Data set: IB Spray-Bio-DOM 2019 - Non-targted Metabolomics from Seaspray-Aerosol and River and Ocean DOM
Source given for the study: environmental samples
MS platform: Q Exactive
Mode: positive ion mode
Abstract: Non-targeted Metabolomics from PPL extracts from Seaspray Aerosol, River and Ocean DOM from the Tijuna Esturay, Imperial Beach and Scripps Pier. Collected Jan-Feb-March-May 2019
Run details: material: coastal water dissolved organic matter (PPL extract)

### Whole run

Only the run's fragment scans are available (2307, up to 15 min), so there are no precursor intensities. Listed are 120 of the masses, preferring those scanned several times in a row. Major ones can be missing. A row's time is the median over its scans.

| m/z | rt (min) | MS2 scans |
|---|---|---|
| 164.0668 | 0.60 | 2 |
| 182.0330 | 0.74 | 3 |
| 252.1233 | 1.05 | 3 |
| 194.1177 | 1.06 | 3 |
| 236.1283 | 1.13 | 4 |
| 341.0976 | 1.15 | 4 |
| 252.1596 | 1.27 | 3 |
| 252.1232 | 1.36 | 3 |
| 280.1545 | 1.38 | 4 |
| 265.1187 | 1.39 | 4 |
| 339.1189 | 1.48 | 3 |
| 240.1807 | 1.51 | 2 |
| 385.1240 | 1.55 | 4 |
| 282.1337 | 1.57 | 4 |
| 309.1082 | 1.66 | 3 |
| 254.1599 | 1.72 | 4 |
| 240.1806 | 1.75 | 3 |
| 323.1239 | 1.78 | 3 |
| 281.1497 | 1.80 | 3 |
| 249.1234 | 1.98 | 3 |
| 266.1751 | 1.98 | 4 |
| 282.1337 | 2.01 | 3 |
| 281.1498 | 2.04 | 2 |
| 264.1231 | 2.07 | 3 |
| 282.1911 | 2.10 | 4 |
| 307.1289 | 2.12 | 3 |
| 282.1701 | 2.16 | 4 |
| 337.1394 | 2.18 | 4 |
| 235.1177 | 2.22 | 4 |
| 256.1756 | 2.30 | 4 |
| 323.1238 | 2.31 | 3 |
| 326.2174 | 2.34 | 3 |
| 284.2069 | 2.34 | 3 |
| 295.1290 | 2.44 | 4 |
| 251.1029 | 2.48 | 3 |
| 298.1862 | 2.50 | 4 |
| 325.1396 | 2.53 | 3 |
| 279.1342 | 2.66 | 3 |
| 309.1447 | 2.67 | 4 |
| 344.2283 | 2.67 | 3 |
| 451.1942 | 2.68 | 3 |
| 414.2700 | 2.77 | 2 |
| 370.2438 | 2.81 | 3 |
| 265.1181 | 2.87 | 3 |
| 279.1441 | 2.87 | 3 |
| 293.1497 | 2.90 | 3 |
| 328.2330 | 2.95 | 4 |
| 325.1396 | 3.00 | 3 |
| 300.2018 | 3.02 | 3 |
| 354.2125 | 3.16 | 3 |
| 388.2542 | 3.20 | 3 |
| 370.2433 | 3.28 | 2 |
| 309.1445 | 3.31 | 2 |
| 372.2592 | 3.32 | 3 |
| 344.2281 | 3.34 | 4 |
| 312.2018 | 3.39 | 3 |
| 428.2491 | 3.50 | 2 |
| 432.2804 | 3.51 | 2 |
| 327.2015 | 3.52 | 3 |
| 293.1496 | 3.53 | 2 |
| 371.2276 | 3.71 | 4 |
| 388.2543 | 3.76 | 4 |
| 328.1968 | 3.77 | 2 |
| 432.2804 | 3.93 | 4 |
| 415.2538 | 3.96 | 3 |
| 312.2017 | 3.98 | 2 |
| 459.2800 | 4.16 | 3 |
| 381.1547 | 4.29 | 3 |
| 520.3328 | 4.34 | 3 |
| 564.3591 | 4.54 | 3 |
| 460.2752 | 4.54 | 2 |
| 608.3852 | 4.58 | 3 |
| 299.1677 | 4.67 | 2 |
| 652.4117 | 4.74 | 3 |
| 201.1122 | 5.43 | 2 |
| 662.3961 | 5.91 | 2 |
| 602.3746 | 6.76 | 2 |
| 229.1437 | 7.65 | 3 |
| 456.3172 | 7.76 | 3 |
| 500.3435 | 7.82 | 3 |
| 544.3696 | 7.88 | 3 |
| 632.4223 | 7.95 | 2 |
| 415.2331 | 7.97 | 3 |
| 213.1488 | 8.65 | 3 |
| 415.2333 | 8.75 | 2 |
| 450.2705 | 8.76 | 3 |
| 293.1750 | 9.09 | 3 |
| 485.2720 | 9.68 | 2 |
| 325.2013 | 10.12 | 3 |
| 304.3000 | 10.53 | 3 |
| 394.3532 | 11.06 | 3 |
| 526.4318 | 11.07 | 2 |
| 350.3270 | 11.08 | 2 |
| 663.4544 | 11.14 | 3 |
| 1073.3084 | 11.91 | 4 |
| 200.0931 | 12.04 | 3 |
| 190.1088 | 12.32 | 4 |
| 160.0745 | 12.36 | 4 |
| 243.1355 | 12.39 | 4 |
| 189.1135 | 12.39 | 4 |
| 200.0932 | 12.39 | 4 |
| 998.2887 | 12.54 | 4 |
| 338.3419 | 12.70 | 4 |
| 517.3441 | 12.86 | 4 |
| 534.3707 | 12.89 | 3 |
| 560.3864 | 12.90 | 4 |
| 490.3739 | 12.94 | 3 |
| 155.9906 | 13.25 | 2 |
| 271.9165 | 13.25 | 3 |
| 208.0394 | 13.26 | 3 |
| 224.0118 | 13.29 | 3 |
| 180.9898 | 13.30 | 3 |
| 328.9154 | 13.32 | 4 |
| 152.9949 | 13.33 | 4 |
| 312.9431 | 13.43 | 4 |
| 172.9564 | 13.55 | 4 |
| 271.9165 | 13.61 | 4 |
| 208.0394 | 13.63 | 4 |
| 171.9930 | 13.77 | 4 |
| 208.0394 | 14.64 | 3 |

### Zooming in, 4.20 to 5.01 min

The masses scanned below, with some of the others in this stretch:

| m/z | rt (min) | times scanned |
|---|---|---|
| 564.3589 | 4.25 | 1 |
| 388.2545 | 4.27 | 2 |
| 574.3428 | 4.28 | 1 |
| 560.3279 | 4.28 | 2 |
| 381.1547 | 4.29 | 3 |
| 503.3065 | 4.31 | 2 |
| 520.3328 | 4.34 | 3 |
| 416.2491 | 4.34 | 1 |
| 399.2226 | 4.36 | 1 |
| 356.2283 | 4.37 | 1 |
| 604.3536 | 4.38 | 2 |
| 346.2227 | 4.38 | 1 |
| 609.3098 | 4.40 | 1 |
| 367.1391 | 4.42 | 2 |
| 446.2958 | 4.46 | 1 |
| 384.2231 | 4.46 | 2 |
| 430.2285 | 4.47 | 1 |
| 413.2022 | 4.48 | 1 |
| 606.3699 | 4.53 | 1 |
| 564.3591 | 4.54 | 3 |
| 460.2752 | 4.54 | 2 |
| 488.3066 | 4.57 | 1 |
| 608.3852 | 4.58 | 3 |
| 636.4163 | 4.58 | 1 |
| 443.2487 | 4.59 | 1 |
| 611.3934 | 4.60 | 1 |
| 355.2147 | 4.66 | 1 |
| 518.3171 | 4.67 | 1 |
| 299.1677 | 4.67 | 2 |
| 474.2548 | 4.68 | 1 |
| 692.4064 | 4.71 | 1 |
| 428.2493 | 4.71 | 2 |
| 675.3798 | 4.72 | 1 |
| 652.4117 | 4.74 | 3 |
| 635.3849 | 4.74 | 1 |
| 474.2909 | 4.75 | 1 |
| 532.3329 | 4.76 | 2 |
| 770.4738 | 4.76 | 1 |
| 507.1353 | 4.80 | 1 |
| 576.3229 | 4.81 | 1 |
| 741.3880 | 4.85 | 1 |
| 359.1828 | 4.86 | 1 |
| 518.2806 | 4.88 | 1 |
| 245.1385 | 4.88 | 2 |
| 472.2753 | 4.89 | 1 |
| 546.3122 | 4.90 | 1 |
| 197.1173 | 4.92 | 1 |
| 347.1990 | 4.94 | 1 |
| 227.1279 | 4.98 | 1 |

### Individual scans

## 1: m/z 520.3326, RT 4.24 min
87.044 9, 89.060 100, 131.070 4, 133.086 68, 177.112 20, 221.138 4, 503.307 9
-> Putatively undecaethylene glycol (C22H46O12, [M+NH4]+): OCCOCCOCCOCCOCCOCCOCCOCCOCCOCCOCCO. (Organooxygen compounds).
Fragment ions: 87.044 = C4H7O2+; 89.060 = C4H9O2+; 131.070 = C6H11O3+; 177.112 = C8H17O4+; 221.138 = C10H21O5+; 503.307 = C22H47O12+ (loss of NH3)

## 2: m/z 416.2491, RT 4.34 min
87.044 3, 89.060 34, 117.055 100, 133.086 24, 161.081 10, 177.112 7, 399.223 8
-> Tentatively COC(=O)COCCOCCOCCOCCOCCOCCOCCO or a related isomer (C17H34O10, [M+NH4]+). Class: Carboxylic acids and derivatives.
Possible structures for C17H34O10 [M+NH4]+ (probability): COC(=O)COCCOCCOCCOCCOCCOCCOCCO 0.38; not listed 0.62
Fragment ions: 89.060 = C4H9O2+; 117.055 = C5H9O3+; 161.081 = C7H13O4+; 177.112 = C8H17O4+; 399.223 = C17H35O10+ (loss of NH3)

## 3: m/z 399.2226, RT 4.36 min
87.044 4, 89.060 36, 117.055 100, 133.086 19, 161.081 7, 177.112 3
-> Comes out with scan 2, and the two masses fit one molecule, C17H34O10, as [M+NH4]+ there and [M+H]+ here. Tentatively COC(=O)COCCOCCOCCOCCOCCOCCOCCO (C17H34O10, [M+H]+). Class: Carboxylic acids and derivatives.
Possible structures for C17H34O10 [M+H]+ (probability): COC(=O)COCCOCCOCCOCCOCCOCCOCCO 0.60; O=C(O)CCOCCOCCOCCOCCOCCOCCOCCO 0.05; not listed 0.35
Fragment ions: 89.060 = C4H9O2+; 117.055 = C5H9O3+; 161.081 = C7H13O4+

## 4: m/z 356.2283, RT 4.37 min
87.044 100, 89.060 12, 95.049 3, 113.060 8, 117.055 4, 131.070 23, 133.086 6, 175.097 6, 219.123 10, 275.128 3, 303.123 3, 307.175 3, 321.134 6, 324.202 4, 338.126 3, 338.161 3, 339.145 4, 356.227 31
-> C15H34NO8+; most likely C15H30O8 as [M+NH4]+. No structure assigned.
Fragment ions: 87.044 = C4H7O2+; 89.060 = C4H9O2+; 113.060 = C6H9O2+; 117.055 = C5H9O3+; 131.070 = C6H11O3+; 175.097 = C8H15O4+; 324.202 = C14H30NO7+ (loss of CH4O); 356.227 = precursor

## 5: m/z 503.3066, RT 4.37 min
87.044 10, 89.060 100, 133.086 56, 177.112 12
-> Comes out with scan 1, and together they fit one molecule, C22H46O12, as [M+NH4]+ there and [M+H]+ here. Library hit: undecaethylene glycol; C22H46O12; [M+H]+; OCCOCCOCCOCCOCCOCCOCCOCCOCCOCCOCCO.
Fragment ions: 87.044 = C4H7O2+; 89.060 = C4H9O2+; 177.112 = C8H17O4+

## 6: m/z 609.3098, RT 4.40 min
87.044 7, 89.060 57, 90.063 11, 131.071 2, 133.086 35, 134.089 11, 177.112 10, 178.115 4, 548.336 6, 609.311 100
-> C26H50NaO14+; most likely C26H50O14 as [M+Na]+. No structure assigned. This ion alone may not settle the call.
Fragment ions: 87.044 = C4H7O2+; 89.060 = C4H9O2+; 177.112 = C8H17O4+; 609.311 = precursor

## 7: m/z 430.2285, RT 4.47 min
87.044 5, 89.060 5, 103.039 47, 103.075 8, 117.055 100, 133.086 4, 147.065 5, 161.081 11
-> Likely COC(=O)COCCOCCOCCOCCOCCOCCOCC(=O)O (C17H32O11, [M+NH4]+). Class: Carboxylic acids and derivatives.
Possible structures for C17H32O11 [M+NH4]+ (probability): COC(=O)COCCOCCOCCOCCOCCOCCOCC(=O)O 0.74; not listed 0.26
Fragment ions: 87.044 = C4H7O2+; 89.060 = C4H9O2+; 103.039 = C4H7O3+; 103.075 = C5H11O2+; 117.055 = C5H9O3+; 147.065 = C6H11O4+; 161.081 = C7H13O4+

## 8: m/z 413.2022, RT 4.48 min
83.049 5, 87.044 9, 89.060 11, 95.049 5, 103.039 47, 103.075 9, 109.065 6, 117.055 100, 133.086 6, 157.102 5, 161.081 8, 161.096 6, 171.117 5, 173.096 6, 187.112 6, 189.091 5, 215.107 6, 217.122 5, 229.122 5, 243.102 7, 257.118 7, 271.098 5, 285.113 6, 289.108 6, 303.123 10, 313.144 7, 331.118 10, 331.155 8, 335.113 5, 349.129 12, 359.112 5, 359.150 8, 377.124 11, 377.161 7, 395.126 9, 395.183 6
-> Comes out with scan 7, and the two masses fit one molecule, C17H32O11, as [M+NH4]+ there and [M+H]+ here. That would make the ion C17H33O11+.
Possible structures for C17H32O11 [M+H]+ (probability): COC(=O)COCCOCCOCCOCCOCCOCCOCC(=O)O 0.37; not listed 0.63
Fragment ions: 83.049 = C5H7O+; 87.044 = C4H7O2+; 89.060 = C4H9O2+; 95.049 = C6H7O+; 103.039 = C4H7O3+; 103.075 = C5H11O2+; 109.065 = C7H9O+; 117.055 = C5H9O3+; 157.102 = C12H13+; 161.081 = C7H13O4+; 161.096 = C11H13O+; 171.117 = C13H15+; 173.096 = C12H13O+; 187.112 = C13H15O+; 189.091 = C12H13O2+; 215.107 = C14H15O2+; 217.122 = C14H17O2+

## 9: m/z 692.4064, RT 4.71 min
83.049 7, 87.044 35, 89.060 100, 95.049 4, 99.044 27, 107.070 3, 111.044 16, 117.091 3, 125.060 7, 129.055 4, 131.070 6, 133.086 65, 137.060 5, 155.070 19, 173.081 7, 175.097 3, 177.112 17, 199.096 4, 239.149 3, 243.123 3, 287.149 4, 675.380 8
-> C30H62NO16+; most likely C30H58O16 as [M+NH4]+. No structure assigned.
Fragment ions: 83.049 = C5H7O+; 87.044 = C4H7O2+; 89.060 = C4H9O2+; 99.044 = C5H7O2+; 111.044 = C6H7O2+; 125.060 = C7H9O2+; 129.055 = C6H9O3+; 131.070 = C6H11O3+; 137.060 = C8H9O2+; 155.070 = C8H11O3+; 173.081 = C8H13O4+; 177.112 = C8H17O4+; 199.096 = C10H15O4+; 675.380 = C30H59O16+ (loss of NH3)

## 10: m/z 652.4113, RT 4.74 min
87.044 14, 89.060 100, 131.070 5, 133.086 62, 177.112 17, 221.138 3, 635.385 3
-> C28H58O15, [M+NH4]+: HO-PEG14-OH or an isomer (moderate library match). C(CO)OCCOCCOCCOCCOCCOCCOCCOCCOCCOCCOCCOCCOCCO.
Fragment ions: 87.044 = C4H7O2+; 89.060 = C4H9O2+; 131.070 = C6H11O3+; 177.112 = C8H17O4+; 221.138 = C10H21O5+; 635.385 = C28H59O15+ (loss of NH3)

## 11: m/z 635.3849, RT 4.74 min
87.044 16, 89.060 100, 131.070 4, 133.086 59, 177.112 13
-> Appears at about the same time as scan 10, and the two masses fit one molecule, C28H58O15, as [M+NH4]+ there and [M+H]+ here. Likely HO-PEG14-OH, OCCOCCOCCOCCOCCOCCOCCOCCOCCOCCOCCOCCOCCOCCO (C28H58O15, [M+H]+). Class: Organooxygen compounds.
Possible structures for C28H58O15 [M+H]+ (probability): HO-PEG14-OH, OCCOCCOCCOCCOCCOCCOCCOCCOCCOCCOCCOCCOCCOCCO 0.83; not listed 0.17
Fragment ions: 87.044 = C4H7O2+; 89.060 = C4H9O2+; 131.070 = C6H11O3+; 177.112 = C8H17O4+

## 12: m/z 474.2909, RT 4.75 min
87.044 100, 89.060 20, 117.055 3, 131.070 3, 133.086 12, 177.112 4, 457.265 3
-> C20H44NO11+; most likely C20H40O11 as [M+NH4]+. No structure assigned.
Possible structures for C20H40O11 [M+NH4]+ (probability): CC(=O)OCCOCCOCCOCCOCCOCCOCCOCCOCCO (in silico) 0.23; not listed 0.77
Fragment ions: 87.044 = C4H7O2+; 89.060 = C4H9O2+

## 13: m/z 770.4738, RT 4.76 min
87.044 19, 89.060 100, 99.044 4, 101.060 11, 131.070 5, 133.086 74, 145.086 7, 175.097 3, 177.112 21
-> C33H72NO18+; most likely C33H68O18 as [M+NH4]+. No structure assigned.
Possible structures for C33H68O18 [M+NH4]+ (probability): OCCOCCOCCOCCOCCOCC(COCCOCCOCCOCCOCCO)OCCOCCOCCOCCOCCO 0.13; not listed 0.87
Fragment ions: 87.044 = C4H7O2+; 89.060 = C4H9O2+; 101.060 = C5H9O2+; 131.070 = C6H11O3+; 145.086 = C7H13O3+; 177.112 = C8H17O4+

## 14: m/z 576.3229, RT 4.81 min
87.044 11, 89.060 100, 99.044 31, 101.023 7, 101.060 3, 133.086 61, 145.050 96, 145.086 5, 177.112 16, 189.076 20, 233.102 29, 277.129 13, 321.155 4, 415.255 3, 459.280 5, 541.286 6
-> C24H50NO14+; most likely C24H46O14 as [M+NH4]+. No structure assigned.
Possible structures for C24H46O14 [M+NH4]+ (probability): O=C(O)CCC(=O)OCCOCCOCCOCCOCCOCCOCCOCCOCCOCCO (in silico) 0.16; not listed 0.84
Fragment ions: 87.044 = C4H7O2+; 89.060 = C4H9O2+; 99.044 = C5H7O2+; 101.023 = C4H5O3+; 145.050 = C6H9O4+; 145.086 = C7H13O3+; 177.112 = C8H17O4+; 189.076 = C8H13O5+; 233.102 = C10H17O6+; 277.129 = C12H21O7+; 459.280 = C20H43O11+ (loss of C4H7NO3); 541.286 = C24H45O13+ (loss of H2O + NH3)

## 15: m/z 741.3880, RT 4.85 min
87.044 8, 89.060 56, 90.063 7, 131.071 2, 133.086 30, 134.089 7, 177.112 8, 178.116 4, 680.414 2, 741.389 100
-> C32H62NaO17+; most likely C32H62O17 as [M+Na]+. No structure assigned. This ion alone may not settle the call.
Fragment ions: 87.044 = C4H7O2+; 89.060 = C4H9O2+; 131.071 = C6H11O3+; 177.112 = C8H17O4+; 741.389 = precursor

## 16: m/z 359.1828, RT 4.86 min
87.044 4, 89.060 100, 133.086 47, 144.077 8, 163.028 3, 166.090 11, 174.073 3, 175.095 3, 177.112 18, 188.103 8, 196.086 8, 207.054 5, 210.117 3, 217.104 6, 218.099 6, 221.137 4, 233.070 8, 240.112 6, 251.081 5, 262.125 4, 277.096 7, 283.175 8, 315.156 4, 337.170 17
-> Low-mass fragments fit 144.077 C5H10N3O2+, 89.060 C4H9O2+. Often a marker: 89.060 (polyethylene glycol unit); isomers are possible.

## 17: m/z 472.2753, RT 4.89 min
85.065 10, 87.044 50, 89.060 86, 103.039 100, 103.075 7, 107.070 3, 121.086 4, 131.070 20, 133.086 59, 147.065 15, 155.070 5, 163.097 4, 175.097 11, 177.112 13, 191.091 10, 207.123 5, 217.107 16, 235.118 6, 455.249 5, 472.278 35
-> C20H42NO11+; most likely C20H38O11 as [M+NH4]+. No structure assigned.
Fragment ions: 85.065 = C5H9O+; 87.044 = C4H7O2+; 89.060 = C4H9O2+; 103.039 = C4H7O3+; 103.075 = C5H11O2+; 121.086 = C5H13O3+; 131.070 = C6H11O3+; 147.065 = C6H11O4+; 155.070 = C8H11O3+; 175.097 = C8H15O4+; 177.112 = C8H17O4+; 191.091 = C8H15O5+; 207.123 = C9H19O5+; 217.107 = C10H17O5+; 235.118 = C10H19O6+; 455.249 = C20H39O11+ (loss of NH3); 472.278 = precursor

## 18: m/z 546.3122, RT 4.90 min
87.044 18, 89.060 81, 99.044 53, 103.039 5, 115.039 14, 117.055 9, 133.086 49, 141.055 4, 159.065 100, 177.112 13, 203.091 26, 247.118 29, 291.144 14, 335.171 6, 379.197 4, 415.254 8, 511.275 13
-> C23H48NO13+; most likely C23H44O13 as [M+NH4]+. No structure assigned.
Possible structures for C23H44O13 [M+NH4]+ (probability): O=C(O)CCCC(=O)OCCOCCOCCOCCOCCOCCOCCOCCOCCO (in silico) 0.12; not listed 0.88
Fragment ions: 87.044 = C4H7O2+; 89.060 = C4H9O2+; 99.044 = C5H7O2+; 103.039 = C4H7O3+; 115.039 = C5H7O3+; 117.055 = C5H9O3+; 159.065 = C7H11O4+; 177.112 = C8H17O4+; 203.091 = C9H15O5+; 247.118 = C11H19O6+; 291.144 = C13H23O7+; 415.254 = C18H39O10+ (loss of C5H9NO3); 511.275 = C23H43O12+ (loss of H2O + NH3)

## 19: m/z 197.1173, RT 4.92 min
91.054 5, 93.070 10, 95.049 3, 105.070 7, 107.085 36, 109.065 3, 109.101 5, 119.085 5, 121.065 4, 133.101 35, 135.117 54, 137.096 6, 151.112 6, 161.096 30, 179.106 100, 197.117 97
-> Neutral formula C11H16O3 ([M+H]+); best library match Loliolide, SMILES CC1(C)CC(O)CC2(C)OC(=O)C=C12.
Fragment ions: 91.054 = C7H7+ (loss of C4H10O3); 93.070 = C7H9+ (loss of C4H8O3); 95.049 = C6H7O+ (loss of C5H10O2); 105.070 = C8H9+ (loss of C3H8O3); 107.085 = C8H11+ (loss of C3H6O3); 109.065 = C7H9O+ (loss of C4H8O2); 109.101 = C8H13+ (loss of C3H4O3); 119.085 = C9H11+ (loss of C2H6O3); 121.065 = C8H9O+ (loss of C3H8O2); 135.117 = C10H15+ (loss of CH2O3); 137.096 = C9H13O+ (loss of C2H4O2); 151.112 = C10H15O+ (loss of CH2O2); 161.096 = C11H13O+ (loss of 2 H2O); 179.106 = C11H15O2+ (loss of H2O); 197.117 = precursor

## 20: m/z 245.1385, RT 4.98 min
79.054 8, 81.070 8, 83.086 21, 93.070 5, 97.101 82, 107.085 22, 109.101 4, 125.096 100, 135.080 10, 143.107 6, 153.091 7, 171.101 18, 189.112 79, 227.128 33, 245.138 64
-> Level 3: related to the [M+H]+ ion of Diethyl 2-methyl-3-oxosuccinate, CCOC(=O)C(=O)C(C)C(=O)OCC, with +C3H6 (+42.0470 Da). 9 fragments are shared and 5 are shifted. Formula C12H20O5, [M+H]+. The link is tentative.
Fragment ions: 79.054 = C6H7+ (loss of C6H14O5); 81.070 = C6H9+ (loss of C6H12O5); 83.086 = C6H11+ (loss of C6H10O5); 93.070 = C7H9+ (loss of C5H12O5); 97.101 = C7H13+ (loss of C5H8O5); 107.085 = C8H11+ (loss of C4H10O5); 109.101 = C8H13+ (loss of C4H8O5); 125.096 = C8H13O+ (loss of C4H8O4); 135.080 = C9H11O+; 153.091 = C9H13O2+ (loss of C3H8O3); 171.101 = C9H15O3+ (loss of C3H6O2); 189.112 = C9H17O4+ (loss of C3H4O); 245.138 = precursor

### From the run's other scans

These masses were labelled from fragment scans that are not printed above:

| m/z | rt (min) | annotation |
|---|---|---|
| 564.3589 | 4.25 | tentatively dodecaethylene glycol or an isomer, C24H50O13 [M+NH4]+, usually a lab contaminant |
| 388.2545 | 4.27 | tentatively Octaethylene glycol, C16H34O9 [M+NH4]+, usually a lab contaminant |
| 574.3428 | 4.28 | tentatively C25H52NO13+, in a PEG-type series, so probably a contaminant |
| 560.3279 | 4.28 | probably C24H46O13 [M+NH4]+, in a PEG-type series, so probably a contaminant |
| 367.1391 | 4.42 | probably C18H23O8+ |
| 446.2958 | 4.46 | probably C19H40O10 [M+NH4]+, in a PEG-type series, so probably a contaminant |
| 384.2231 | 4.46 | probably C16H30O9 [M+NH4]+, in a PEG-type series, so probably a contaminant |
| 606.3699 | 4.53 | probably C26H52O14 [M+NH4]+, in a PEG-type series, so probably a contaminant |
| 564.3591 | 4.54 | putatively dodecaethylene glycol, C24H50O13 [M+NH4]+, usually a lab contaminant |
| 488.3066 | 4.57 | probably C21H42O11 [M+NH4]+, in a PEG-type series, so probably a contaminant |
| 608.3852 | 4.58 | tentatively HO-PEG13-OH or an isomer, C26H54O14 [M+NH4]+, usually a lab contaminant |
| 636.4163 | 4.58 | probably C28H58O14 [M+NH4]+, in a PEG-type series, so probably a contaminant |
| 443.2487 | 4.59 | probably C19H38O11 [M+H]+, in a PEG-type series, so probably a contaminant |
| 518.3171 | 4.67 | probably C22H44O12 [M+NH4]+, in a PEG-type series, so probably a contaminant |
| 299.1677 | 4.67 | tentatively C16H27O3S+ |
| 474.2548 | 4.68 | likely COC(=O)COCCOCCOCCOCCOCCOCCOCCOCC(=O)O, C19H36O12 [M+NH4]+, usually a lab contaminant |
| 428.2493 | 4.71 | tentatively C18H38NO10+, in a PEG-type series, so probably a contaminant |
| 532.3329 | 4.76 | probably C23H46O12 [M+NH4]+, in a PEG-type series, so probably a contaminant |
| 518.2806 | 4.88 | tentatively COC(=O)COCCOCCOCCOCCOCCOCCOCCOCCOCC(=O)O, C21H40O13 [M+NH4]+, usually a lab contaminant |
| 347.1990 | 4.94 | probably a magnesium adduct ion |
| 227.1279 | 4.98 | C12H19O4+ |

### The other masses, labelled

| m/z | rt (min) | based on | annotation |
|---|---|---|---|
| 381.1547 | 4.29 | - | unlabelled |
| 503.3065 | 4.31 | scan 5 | putatively undecaethylene glycol, C22H46O12 [M+H]+, usually a lab contaminant |
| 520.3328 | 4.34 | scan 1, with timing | probably [M+NH4]+ of the molecule that gives 503.3065 (putatively undecaethylene glycol), usually a lab contaminant |
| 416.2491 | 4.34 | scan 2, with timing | probably [M+NH4]+ of the molecule that gives 399.2226 (tentatively COC(=O)COCCOCCOCCOCCOCCOCCOCCO), usually a lab contaminant |
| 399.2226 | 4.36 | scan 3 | tentatively COC(=O)COCCOCCOCCOCCOCCOCCOCCO, C17H34O10 [M+H]+, usually a lab contaminant |
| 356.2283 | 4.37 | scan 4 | probably C15H30O8 [M+NH4]+, in a PEG-type series, so probably a contaminant |
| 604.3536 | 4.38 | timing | probably [M+NH4]+ of the molecule that gives 609.3098 (C26H50O14) |
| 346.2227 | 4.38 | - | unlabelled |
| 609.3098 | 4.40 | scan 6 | probably C26H50O14 [M+Na]+ |
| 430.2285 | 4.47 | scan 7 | likely COC(=O)COCCOCCOCCOCCOCCOCCOCC(=O)O, C17H32O11 [M+NH4]+, usually a lab contaminant |
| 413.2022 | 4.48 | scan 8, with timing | probably [M+H]+ of the molecule that gives 430.2285 (likely COC(=O)COCCOCCOCCOCCOCCOCCOCC(=O)O), usually a lab contaminant |
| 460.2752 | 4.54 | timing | probably [M+NH4]+ of the molecule that gives 443.2487 (C19H38O11), in a PEG-type series, so probably a contaminant |
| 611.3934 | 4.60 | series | likely an ethoxylated polymer, one of a series 44.026 Da apart in neutral mass |
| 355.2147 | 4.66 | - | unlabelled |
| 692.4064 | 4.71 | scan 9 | probably C30H58O16 [M+NH4]+, in a PEG-type series, so probably a contaminant |
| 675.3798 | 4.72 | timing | probably [M+H]+ of the molecule that gives 692.4064 (C30H58O16), in a PEG-type series, so probably a contaminant |
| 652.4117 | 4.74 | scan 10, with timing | probably [M+NH4]+ of the molecule that gives 635.3849 (likely HO-PEG14-OH), usually a lab contaminant |
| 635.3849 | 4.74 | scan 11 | likely HO-PEG14-OH, C28H58O15 [M+H]+, usually a lab contaminant |
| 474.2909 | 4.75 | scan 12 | probably C20H40O11 [M+NH4]+, in a PEG-type series, so probably a contaminant |
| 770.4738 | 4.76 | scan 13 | probably C33H68O18 [M+NH4]+, in a PEG-type series, so probably a contaminant |
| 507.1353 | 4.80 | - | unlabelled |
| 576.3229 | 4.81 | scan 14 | probably C24H46O14 [M+NH4]+ |
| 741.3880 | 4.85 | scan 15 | probably C32H62O17 [M+Na]+ |
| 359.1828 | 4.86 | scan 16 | unlabelled |
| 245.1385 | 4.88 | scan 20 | probably C12H20O5 [M+H]+, in a PEG-type series, so probably a contaminant |
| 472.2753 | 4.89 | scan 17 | probably C20H38O11 [M+NH4]+, in a PEG-type series, so probably a contaminant |
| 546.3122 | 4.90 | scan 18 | probably C23H44O13 [M+NH4]+ |
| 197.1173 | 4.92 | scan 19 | putatively Loliolide, C11H16O3 [M+H]+ |

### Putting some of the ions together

- At 4.31 min, 2 masses probably come from one molecule, putatively undecaethylene glycol (C22H46O12), usually a lab contaminant: 503.3065 [M+H]+ and 520.3328 [M+NH4]+.
- At 4.36 min, 2 masses probably come from one molecule, tentatively COC(=O)COCCOCCOCCOCCOCCOCCOCCO (C17H34O10), usually a lab contaminant: 399.2226 [M+H]+ and 416.2491 [M+NH4]+.
- At 4.40 min, 2 masses probably come from one molecule, C26H50O14: 609.3098 [M+Na]+ and 604.3536 [M+NH4]+.
- At 4.47 min, 2 masses probably come from one molecule, likely COC(=O)COCCOCCOCCOCCOCCOCCOCC(=O)O (C17H32O11), usually a lab contaminant: 430.2285 [M+NH4]+ and 413.2022 [M+H]+.
- At 4.59 min, 2 masses probably come from one molecule, C19H38O11, in a PEG-type series, so probably a contaminant: 443.2487 [M+H]+ and 460.2752 [M+NH4]+.
- At 4.71 min, 2 masses probably come from one molecule, C30H58O16, in a PEG-type series, so probably a contaminant: 692.4064 [M+NH4]+ and 675.3798 [M+H]+.
- At 4.74 min, 2 masses probably come from one molecule, likely HO-PEG14-OH (C28H58O15), usually a lab contaminant: 635.3849 [M+H]+ and 652.4117 [M+NH4]+.